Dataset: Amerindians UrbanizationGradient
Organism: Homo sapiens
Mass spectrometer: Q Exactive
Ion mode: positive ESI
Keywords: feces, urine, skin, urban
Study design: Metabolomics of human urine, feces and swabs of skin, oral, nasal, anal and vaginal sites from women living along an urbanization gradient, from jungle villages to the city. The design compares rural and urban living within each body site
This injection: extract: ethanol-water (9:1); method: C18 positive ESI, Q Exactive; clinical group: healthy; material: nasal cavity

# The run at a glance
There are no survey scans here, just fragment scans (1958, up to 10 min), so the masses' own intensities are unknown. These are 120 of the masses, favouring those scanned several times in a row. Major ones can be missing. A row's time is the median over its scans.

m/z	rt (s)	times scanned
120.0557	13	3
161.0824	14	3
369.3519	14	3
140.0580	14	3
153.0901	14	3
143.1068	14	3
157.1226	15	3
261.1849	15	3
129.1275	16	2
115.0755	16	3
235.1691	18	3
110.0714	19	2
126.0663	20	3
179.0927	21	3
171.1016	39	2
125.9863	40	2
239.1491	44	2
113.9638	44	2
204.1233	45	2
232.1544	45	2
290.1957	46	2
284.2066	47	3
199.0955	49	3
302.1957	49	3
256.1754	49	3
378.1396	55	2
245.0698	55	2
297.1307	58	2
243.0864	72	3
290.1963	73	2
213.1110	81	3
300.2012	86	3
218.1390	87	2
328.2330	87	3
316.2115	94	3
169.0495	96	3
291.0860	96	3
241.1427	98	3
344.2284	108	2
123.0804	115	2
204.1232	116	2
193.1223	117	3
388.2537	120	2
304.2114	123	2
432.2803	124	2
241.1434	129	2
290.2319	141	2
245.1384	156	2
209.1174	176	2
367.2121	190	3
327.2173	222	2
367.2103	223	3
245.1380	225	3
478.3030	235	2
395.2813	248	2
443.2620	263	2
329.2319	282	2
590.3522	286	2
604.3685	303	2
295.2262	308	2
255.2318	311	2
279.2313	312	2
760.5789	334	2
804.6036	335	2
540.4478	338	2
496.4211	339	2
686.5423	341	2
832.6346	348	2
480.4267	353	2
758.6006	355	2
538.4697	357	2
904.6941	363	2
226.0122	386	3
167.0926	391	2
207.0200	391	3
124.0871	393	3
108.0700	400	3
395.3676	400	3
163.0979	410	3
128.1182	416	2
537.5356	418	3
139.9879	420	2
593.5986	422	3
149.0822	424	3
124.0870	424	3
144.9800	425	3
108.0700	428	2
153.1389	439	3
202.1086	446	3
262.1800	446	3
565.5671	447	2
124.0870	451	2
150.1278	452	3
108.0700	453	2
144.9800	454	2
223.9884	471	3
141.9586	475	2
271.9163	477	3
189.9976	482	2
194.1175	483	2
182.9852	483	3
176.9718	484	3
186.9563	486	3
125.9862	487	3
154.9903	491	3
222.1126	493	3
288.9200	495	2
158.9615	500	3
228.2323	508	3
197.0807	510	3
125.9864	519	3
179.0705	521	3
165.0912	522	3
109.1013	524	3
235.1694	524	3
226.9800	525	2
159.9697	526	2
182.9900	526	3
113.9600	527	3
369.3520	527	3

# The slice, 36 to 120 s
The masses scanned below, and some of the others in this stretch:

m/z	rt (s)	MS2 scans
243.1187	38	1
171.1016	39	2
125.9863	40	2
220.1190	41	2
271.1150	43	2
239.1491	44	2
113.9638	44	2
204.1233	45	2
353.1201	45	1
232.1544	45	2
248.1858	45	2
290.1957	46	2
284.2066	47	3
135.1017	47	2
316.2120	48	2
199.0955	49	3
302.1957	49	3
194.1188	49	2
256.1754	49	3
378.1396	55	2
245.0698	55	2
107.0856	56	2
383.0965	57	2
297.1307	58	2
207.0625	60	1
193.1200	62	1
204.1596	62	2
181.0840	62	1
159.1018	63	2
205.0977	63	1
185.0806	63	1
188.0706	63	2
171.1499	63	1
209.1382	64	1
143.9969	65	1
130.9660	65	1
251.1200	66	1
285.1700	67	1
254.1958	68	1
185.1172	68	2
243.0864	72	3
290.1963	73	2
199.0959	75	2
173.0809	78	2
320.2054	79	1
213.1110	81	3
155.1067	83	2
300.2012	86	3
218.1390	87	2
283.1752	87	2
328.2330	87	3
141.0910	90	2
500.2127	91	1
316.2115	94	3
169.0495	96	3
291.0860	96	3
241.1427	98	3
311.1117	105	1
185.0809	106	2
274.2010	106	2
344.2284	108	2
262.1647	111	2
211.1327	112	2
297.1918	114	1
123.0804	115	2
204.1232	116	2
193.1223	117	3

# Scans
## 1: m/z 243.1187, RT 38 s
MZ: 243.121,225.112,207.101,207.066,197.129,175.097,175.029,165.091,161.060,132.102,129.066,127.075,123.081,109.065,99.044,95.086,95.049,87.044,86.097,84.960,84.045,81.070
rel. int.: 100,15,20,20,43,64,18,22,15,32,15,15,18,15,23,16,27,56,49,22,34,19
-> Small ions: 87.044 C4H7O2+, 81.070 C6H9+. No confident formula. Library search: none.

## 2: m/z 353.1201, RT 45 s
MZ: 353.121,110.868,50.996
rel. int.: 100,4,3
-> Ion formula probably C15H22NaO8+. Another ion of the same compound would help confirm this.

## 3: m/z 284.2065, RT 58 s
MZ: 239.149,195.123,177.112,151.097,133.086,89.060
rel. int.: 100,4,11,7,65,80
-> Tentatively 3,6,9,12,15-Pentaoxaheptadecan-1-ol, CCOCCOCCOCCOCCOCCO (C12H26O6, [M+NH4]+). Likely class: Organooxygen compounds.
Possible structures for C12H26O6 [M+NH4]+ (probability): 3,6,9,12,15-Pentaoxaheptadecan-1-ol, CCOCCOCCOCCOCCOCCO: 0.55; other: 0.45
Peaks: 239.149: C10H23O6+; 195.123: C8H19O5+; 151.097: C6H15O4+; 133.086: C6H13O3+; 89.060: C4H9O2+

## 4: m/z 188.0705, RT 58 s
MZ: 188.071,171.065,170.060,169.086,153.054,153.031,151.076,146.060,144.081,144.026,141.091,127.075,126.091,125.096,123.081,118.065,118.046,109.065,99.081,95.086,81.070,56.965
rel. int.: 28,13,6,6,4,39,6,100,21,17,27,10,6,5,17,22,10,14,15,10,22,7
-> The ion is C11H10NO2+.

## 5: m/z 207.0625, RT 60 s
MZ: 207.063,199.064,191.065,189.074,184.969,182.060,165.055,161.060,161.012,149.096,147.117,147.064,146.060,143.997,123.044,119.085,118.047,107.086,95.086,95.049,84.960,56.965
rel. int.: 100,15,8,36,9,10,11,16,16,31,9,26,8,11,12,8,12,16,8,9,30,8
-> The ion is C9H12NaO4+. Another ion of the same compound would help confirm this.

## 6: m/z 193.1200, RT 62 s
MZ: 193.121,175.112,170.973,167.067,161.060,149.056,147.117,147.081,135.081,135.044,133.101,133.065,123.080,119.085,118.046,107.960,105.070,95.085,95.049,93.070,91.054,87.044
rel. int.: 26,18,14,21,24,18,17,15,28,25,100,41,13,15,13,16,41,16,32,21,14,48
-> Small ions: 135.081 C9H11O+, 119.085 C9H11+, 95.085 C7H11+, 87.044 C4H7O2+. No confident formula. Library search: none.

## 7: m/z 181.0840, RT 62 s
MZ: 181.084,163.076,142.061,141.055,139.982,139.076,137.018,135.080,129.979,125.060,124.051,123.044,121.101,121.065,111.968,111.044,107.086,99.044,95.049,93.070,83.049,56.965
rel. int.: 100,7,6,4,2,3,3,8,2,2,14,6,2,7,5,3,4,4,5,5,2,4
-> Small ions: 142.061 C5H8N3O2+, 125.060 C7H9O2+, 107.086 C8H11+, 99.044 C5H7O2+, 83.049 C5H7O+. No confident formula. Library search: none.

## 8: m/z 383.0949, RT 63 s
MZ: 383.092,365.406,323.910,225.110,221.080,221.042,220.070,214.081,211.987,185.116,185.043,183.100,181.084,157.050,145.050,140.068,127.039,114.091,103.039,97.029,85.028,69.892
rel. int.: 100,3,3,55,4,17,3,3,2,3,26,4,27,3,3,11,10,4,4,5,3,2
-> Losses from the precursor: C6H10O5 to 221.042. Small ions: 103.039 C4H7O3+, 97.029 C5H5O2+, 85.028 C4H5O2+. No confident formula. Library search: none.

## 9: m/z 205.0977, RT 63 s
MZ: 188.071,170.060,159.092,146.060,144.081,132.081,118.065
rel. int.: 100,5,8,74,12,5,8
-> Tryptophan, C11H12N2O2, [M+H]+, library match (level 2). SMILES O=C(O)C(N)Cc1c[nH]c2ccccc12 The spectrum does not separate it from O=C(O)CNCc1c[nH]c2ccccc12. (Organoheterocyclic compounds > Indoles and derivatives).
Peaks: 188.071: C11H10NO2+; 170.060: C11H8NO+; 159.092: C10H11N2+; 146.060: C9H8NO+; 144.081: C10H10N+; 132.081: C9H10N+; 118.065: C8H8N+

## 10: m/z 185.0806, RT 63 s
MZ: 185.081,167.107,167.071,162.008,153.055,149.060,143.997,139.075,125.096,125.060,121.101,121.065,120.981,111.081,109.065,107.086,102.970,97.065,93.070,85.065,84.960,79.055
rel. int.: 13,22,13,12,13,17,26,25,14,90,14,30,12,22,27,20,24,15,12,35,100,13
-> C9H13O4+; most likely C9H12O4 as [M+H]+. No structure assigned.
Peaks: 185.081: C9H13O4+ precursor; 167.071: C9H11O3+; 153.055: C8H9O3+; 149.060: C9H9O2+; 139.075: C8H11O2+; 125.060: C7H9O2+; 121.065: C8H9O+; 111.081: C7H11O+; 109.065: C7H9O+; 107.086: C8H11+; 97.065: C6H9O+; 93.070: C7H9+; 85.065: C5H9O+; 79.055: C6H7+

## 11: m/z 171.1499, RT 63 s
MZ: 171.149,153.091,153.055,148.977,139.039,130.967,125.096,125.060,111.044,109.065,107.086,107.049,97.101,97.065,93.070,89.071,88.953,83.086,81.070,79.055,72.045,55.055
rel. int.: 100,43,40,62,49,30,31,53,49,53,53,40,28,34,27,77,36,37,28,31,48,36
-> Ion formula probably C9H19N2O+. This scan alone may not settle the call.

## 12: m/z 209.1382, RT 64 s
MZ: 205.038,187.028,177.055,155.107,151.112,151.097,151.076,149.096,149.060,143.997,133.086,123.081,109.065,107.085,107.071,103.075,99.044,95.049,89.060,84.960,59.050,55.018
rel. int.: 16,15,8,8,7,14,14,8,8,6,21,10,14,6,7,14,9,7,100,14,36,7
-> C9H21O5+; most likely C9H20O5 as [M+H]+. No structure assigned.
Possible structures for C9H20O5 [M+H]+ (probability): COCCOCCOCCOCCO: 0.47; 1-[2-[2-(2-hydroxyethoxy)ethoxy]ethoxy]propan-1-ol, CCC(O)OCCOCCOCCO: 0.04; 3-[2-[2-(2-hydroxyethoxy)ethoxy]ethoxy]propan-1-ol, OCCCOCCOCCOCCO (in silico): 0.03; other: 0.46
Peaks: 155.107: C9H15O2+; 151.097: C6H15O4+; 133.086: C6H13O3+; 109.065: C7H9O+; 107.085: C8H11+; 107.071: C4H11O3+; 103.075: C5H11O2+; 99.044: C5H7O2+; 95.049: C6H7O+; 89.060: C4H9O2+; 59.050: C3H7O+; 55.018: C3H3O+

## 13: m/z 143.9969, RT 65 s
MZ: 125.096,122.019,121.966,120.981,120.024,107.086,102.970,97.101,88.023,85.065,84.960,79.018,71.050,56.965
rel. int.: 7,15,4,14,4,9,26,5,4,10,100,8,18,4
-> Small ions: 79.018 C5H3O+. No confident formula. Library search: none.

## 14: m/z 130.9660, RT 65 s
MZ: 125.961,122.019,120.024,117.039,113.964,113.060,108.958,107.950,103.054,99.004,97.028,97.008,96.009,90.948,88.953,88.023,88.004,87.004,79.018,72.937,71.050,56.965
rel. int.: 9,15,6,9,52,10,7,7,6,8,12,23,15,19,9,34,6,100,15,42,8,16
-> Probably not a sample metabolite as such: iron adduct ion, FeC2H5NO2+.

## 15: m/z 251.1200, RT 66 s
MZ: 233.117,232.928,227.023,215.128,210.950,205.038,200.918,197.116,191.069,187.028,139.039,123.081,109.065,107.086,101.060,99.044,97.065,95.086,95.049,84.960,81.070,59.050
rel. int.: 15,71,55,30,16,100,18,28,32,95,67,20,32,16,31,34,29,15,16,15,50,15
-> Small ions: 107.086 C8H11+, 95.086 C7H11+, 81.070 C6H9+, 59.050 C3H7O+. No confident formula. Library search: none.

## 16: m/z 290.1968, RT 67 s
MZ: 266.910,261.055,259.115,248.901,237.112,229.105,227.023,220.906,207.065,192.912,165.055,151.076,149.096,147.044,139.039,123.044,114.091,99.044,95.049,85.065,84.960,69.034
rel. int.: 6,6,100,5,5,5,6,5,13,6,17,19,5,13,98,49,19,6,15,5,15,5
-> Small ions: 99.044 C5H7O2+, 85.065 C5H9O+, 69.034 C4H5O+. No confident formula. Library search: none.

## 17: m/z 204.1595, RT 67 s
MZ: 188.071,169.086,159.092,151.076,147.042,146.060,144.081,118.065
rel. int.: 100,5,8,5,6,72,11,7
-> Ion formula probably C10H22NO3+. This scan alone may not settle the call. Some main peaks are unassigned, so the spectrum may be mixed.

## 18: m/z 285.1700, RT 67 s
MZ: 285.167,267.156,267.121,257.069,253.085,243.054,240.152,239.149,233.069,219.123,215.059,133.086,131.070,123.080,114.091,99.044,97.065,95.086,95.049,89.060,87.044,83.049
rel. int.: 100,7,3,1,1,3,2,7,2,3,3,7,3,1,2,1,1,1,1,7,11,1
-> Small ions: 95.086 C7H11+, 89.060 C4H9O2+, 87.044 C4H7O2+. Possible markers: 89.060 (polyethylene glycol unit). No confident formula. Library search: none.

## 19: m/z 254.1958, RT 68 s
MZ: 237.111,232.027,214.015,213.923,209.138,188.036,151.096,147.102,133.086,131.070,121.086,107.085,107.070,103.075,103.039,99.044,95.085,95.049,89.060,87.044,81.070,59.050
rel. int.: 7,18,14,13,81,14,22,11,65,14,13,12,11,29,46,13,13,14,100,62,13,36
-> C11H28NO5+; most likely C11H24O5 as [M+NH4]+. No structure assigned. Likely class: Organooxygen compounds.
Possible structures for C11H24O5 [M+NH4]+ (probability): 2-[2-[2-(1-ethoxypropan-2-yloxy)ethoxy]ethoxy]ethanol, CCOCC(C)OCCOCCOCCO: 0.15; CCOC(C)COCCOCCOCCO (in silico): 0.07; other: 0.78
Peaks: 209.138: C9H21O5+; 151.096: C6H15O4+; 133.086: C6H13O3+; 131.070: C6H11O3+; 107.085: C8H11+; 107.070: C4H11O3+; 103.075: C5H11O2+; 103.039: C4H7O3+; 99.044: C5H7O2+; 95.085: C7H11+; 95.049: C6H7O+; 89.060: C4H9O2+; 87.044: C4H7O2+; 81.070: C6H9+; 59.050: C3H7O+

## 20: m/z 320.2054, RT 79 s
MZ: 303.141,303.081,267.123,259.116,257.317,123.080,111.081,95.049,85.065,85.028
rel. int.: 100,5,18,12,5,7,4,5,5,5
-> Ion formula probably C15H30NO6+. Another ion of the same compound would help confirm this. Some main peaks are unassigned, so the spectrum may be mixed.

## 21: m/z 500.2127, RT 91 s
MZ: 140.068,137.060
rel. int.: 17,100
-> C23H34NO11+; most likely C23H30O11 as [M+NH4]+. No structure assigned.
Possible structures for C23H30O11 [M+NH4]+ (probability): Hovetrichoside A, COc1cc(C(CO)C(OC2OC(CO)C(O)C(O)C2O)c2ccc(O)c(OC)c2)ccc1O: 0.12; COc1cc(C(CO)C(O)c2ccc(OC3OC(CO)C(O)C(O)C3O)c(OC)c2)ccc1O: 0.11; other: 0.77
Peaks: 137.060: C8H9O2+

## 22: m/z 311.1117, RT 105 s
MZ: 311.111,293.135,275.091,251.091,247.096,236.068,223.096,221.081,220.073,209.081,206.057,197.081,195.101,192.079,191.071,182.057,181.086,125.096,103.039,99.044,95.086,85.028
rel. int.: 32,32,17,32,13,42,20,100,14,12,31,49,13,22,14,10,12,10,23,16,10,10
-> The ion is C15H19O7+.
Peaks: 311.111: C15H19O7+ precursor; 275.091: C15H15O5+; 251.091: C13H15O5+; 247.096: C14H15O4+; 236.068: C12H12O5+•; 223.096: C12H15O4+; 221.081: C12H13O4+; 220.073: C12H12O4+•; 209.081: C11H13O4+; 206.057: C11H10O4+•; 197.081: C10H13O4+; 195.101: C11H15O3+; 192.079: C11H12O3+•; 191.071: C11H11O3+; 182.057: C9H10O4+•; 181.086: C10H13O3+; 103.039: C4H7O3+; 99.044: C5H7O2+; 95.086: C7H11+; 85.028: C4H5O2+

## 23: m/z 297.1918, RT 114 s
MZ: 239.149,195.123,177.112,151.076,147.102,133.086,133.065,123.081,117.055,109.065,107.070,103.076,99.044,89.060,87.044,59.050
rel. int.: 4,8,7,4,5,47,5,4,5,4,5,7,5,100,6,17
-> The ion is C13H29O7+. Likely class: Organooxygen compounds.
Peaks: 239.149: C10H23O6+; 195.123: C8H19O5+; 177.112: C8H17O4+; 151.076: C9H11O2+; 147.102: C7H15O3+; 133.086: C6H13O3+; 133.065: C9H9O+; 117.055: C5H9O3+; 109.065: C7H9O+; 107.070: C4H11O3+; 103.076: C5H11O2+; 99.044: C5H7O2+; 89.060: C4H9O2+; 87.044: C4H7O2+; 59.050: C3H7O+

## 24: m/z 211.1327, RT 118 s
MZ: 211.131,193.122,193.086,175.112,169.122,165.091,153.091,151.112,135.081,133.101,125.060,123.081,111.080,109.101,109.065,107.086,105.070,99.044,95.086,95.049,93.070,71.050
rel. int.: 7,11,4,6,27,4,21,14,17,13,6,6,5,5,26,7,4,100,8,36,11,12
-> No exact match. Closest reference: Dihydrojasmonic Acid, CCCCCC1C(=O)CCC1CC(=O)O ([M+H-H2O]+ 195.1380), shifted by +15.9949 (+O). Ion formula C12H19O3+. The link is tentative.
Peaks: 211.131: C12H19O3+ precursor; 193.122: C12H17O2+; 175.112: C12H15O+; 169.122: C10H17O2+; 153.091: C9H13O2+; 151.112: C10H15O+; 135.081: C9H11O+; 133.101: C10H13+; 125.060: C7H9O2+; 111.080: C7H11O+; 109.101: C8H13+; 109.065: C7H9O+; 107.086: C8H11+; 105.070: C8H9+; 99.044: C5H7O2+; 95.086: C7H11+; 95.049: C6H7O+; 93.070: C7H9+; 71.050: C4H7O+

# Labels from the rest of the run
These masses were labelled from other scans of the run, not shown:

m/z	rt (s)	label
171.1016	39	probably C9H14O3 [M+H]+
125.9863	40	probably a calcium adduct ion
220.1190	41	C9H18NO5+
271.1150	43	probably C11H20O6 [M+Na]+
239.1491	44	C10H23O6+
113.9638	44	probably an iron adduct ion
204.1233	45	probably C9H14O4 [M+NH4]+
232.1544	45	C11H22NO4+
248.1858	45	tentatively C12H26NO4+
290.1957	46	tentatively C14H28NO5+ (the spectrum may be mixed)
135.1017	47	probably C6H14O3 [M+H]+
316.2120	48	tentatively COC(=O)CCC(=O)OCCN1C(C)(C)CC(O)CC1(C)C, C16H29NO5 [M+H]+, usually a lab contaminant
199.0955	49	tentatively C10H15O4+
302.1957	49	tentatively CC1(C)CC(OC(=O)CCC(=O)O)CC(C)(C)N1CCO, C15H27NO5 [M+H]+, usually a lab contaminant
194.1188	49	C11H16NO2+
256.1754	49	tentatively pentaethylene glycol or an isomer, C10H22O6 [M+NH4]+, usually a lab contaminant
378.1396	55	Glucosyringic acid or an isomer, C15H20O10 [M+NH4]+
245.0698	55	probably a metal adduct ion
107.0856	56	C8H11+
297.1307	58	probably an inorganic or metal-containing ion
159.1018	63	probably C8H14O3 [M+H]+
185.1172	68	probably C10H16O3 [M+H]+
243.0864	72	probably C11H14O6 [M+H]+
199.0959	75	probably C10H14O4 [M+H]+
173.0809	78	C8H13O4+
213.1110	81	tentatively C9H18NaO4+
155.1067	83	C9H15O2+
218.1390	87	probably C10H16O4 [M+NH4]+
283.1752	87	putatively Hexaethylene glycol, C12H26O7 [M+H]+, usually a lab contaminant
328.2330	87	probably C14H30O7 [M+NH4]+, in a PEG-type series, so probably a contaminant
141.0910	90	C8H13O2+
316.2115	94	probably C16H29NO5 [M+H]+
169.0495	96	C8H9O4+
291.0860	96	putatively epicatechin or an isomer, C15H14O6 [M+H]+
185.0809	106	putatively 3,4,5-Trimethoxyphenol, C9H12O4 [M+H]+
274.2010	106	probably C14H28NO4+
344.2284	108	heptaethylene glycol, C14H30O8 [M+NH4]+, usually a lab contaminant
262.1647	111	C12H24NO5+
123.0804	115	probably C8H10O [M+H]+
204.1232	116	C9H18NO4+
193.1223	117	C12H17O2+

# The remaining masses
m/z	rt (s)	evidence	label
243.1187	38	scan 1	not assigned
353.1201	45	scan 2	tentatively C15H22NaO8+
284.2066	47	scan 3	tentatively 3,6,9,12,15-Pentaoxaheptadecan-1-ol, C12H26O6 [M+NH4]+, usually a lab contaminant
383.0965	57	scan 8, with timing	probably [M+Na]+ of the molecule that gives 378.1396 (Glucosyringic acid or an isomer)
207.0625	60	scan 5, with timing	probably [M+Na]+ of the molecule that gives 185.0806 (C9H12O4)
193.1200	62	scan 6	not assigned
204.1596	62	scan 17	tentatively C10H22NO3+ (the spectrum may be mixed)
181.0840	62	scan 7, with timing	probably [M+Na]+ of the molecule that gives 159.1018 (C8H14O3)
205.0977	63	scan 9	putatively Tryptophan or an isomer, C11H12N2O2 [M+H]+
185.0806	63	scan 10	probably C9H12O4 [M+H]+
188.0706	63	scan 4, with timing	probably [M+H-NH3]+ of the molecule that gives 205.0977 (putatively Tryptophan or an isomer)
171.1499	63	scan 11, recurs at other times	tentatively C9H19N2O+ (perhaps background, or a peak's tail)
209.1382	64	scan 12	probably C9H20O5 [M+H]+
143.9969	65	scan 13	not assigned
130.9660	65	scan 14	probably an iron adduct ion
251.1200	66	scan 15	not assigned
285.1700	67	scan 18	not assigned
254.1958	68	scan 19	probably C11H24O5 [M+NH4]+
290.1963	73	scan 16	not assigned
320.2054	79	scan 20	tentatively C15H30NO6+ (the spectrum may be mixed)
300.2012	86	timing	probably [M+NH4]+ of the molecule that gives 283.1752 (putatively Hexaethylene glycol), usually a lab contaminant
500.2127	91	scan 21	probably C23H30O11 [M+NH4]+
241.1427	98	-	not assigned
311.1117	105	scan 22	C15H19O7+
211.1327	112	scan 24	C12H19O3+
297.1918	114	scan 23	C13H29O7+

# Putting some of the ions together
- At 55 s, 2 masses probably come from one molecule, Glucosyringic acid or an isomer (C15H20O10): 378.1396 [M+NH4]+ and 383.0965 [M+Na]+.
- At 63 s, 2 masses probably come from one molecule, C8H14O3: 159.1018 [M+H]+ and 181.0840 [M+Na]+.
- At 63 s, 2 masses probably come from one molecule, putatively Tryptophan or an isomer (C11H12N2O2): 205.0977 [M+H]+ and 188.0706 [M+H-NH3]+.
- At 63 s, 2 masses probably come from one molecule, C9H12O4: 185.0806 [M+H]+ and 207.0625 [M+Na]+.
- At 87 s, 2 masses probably come from one molecule, putatively Hexaethylene glycol (C12H26O7), usually a lab contaminant: 283.1752 [M+H]+ and 300.2012 [M+NH4]+.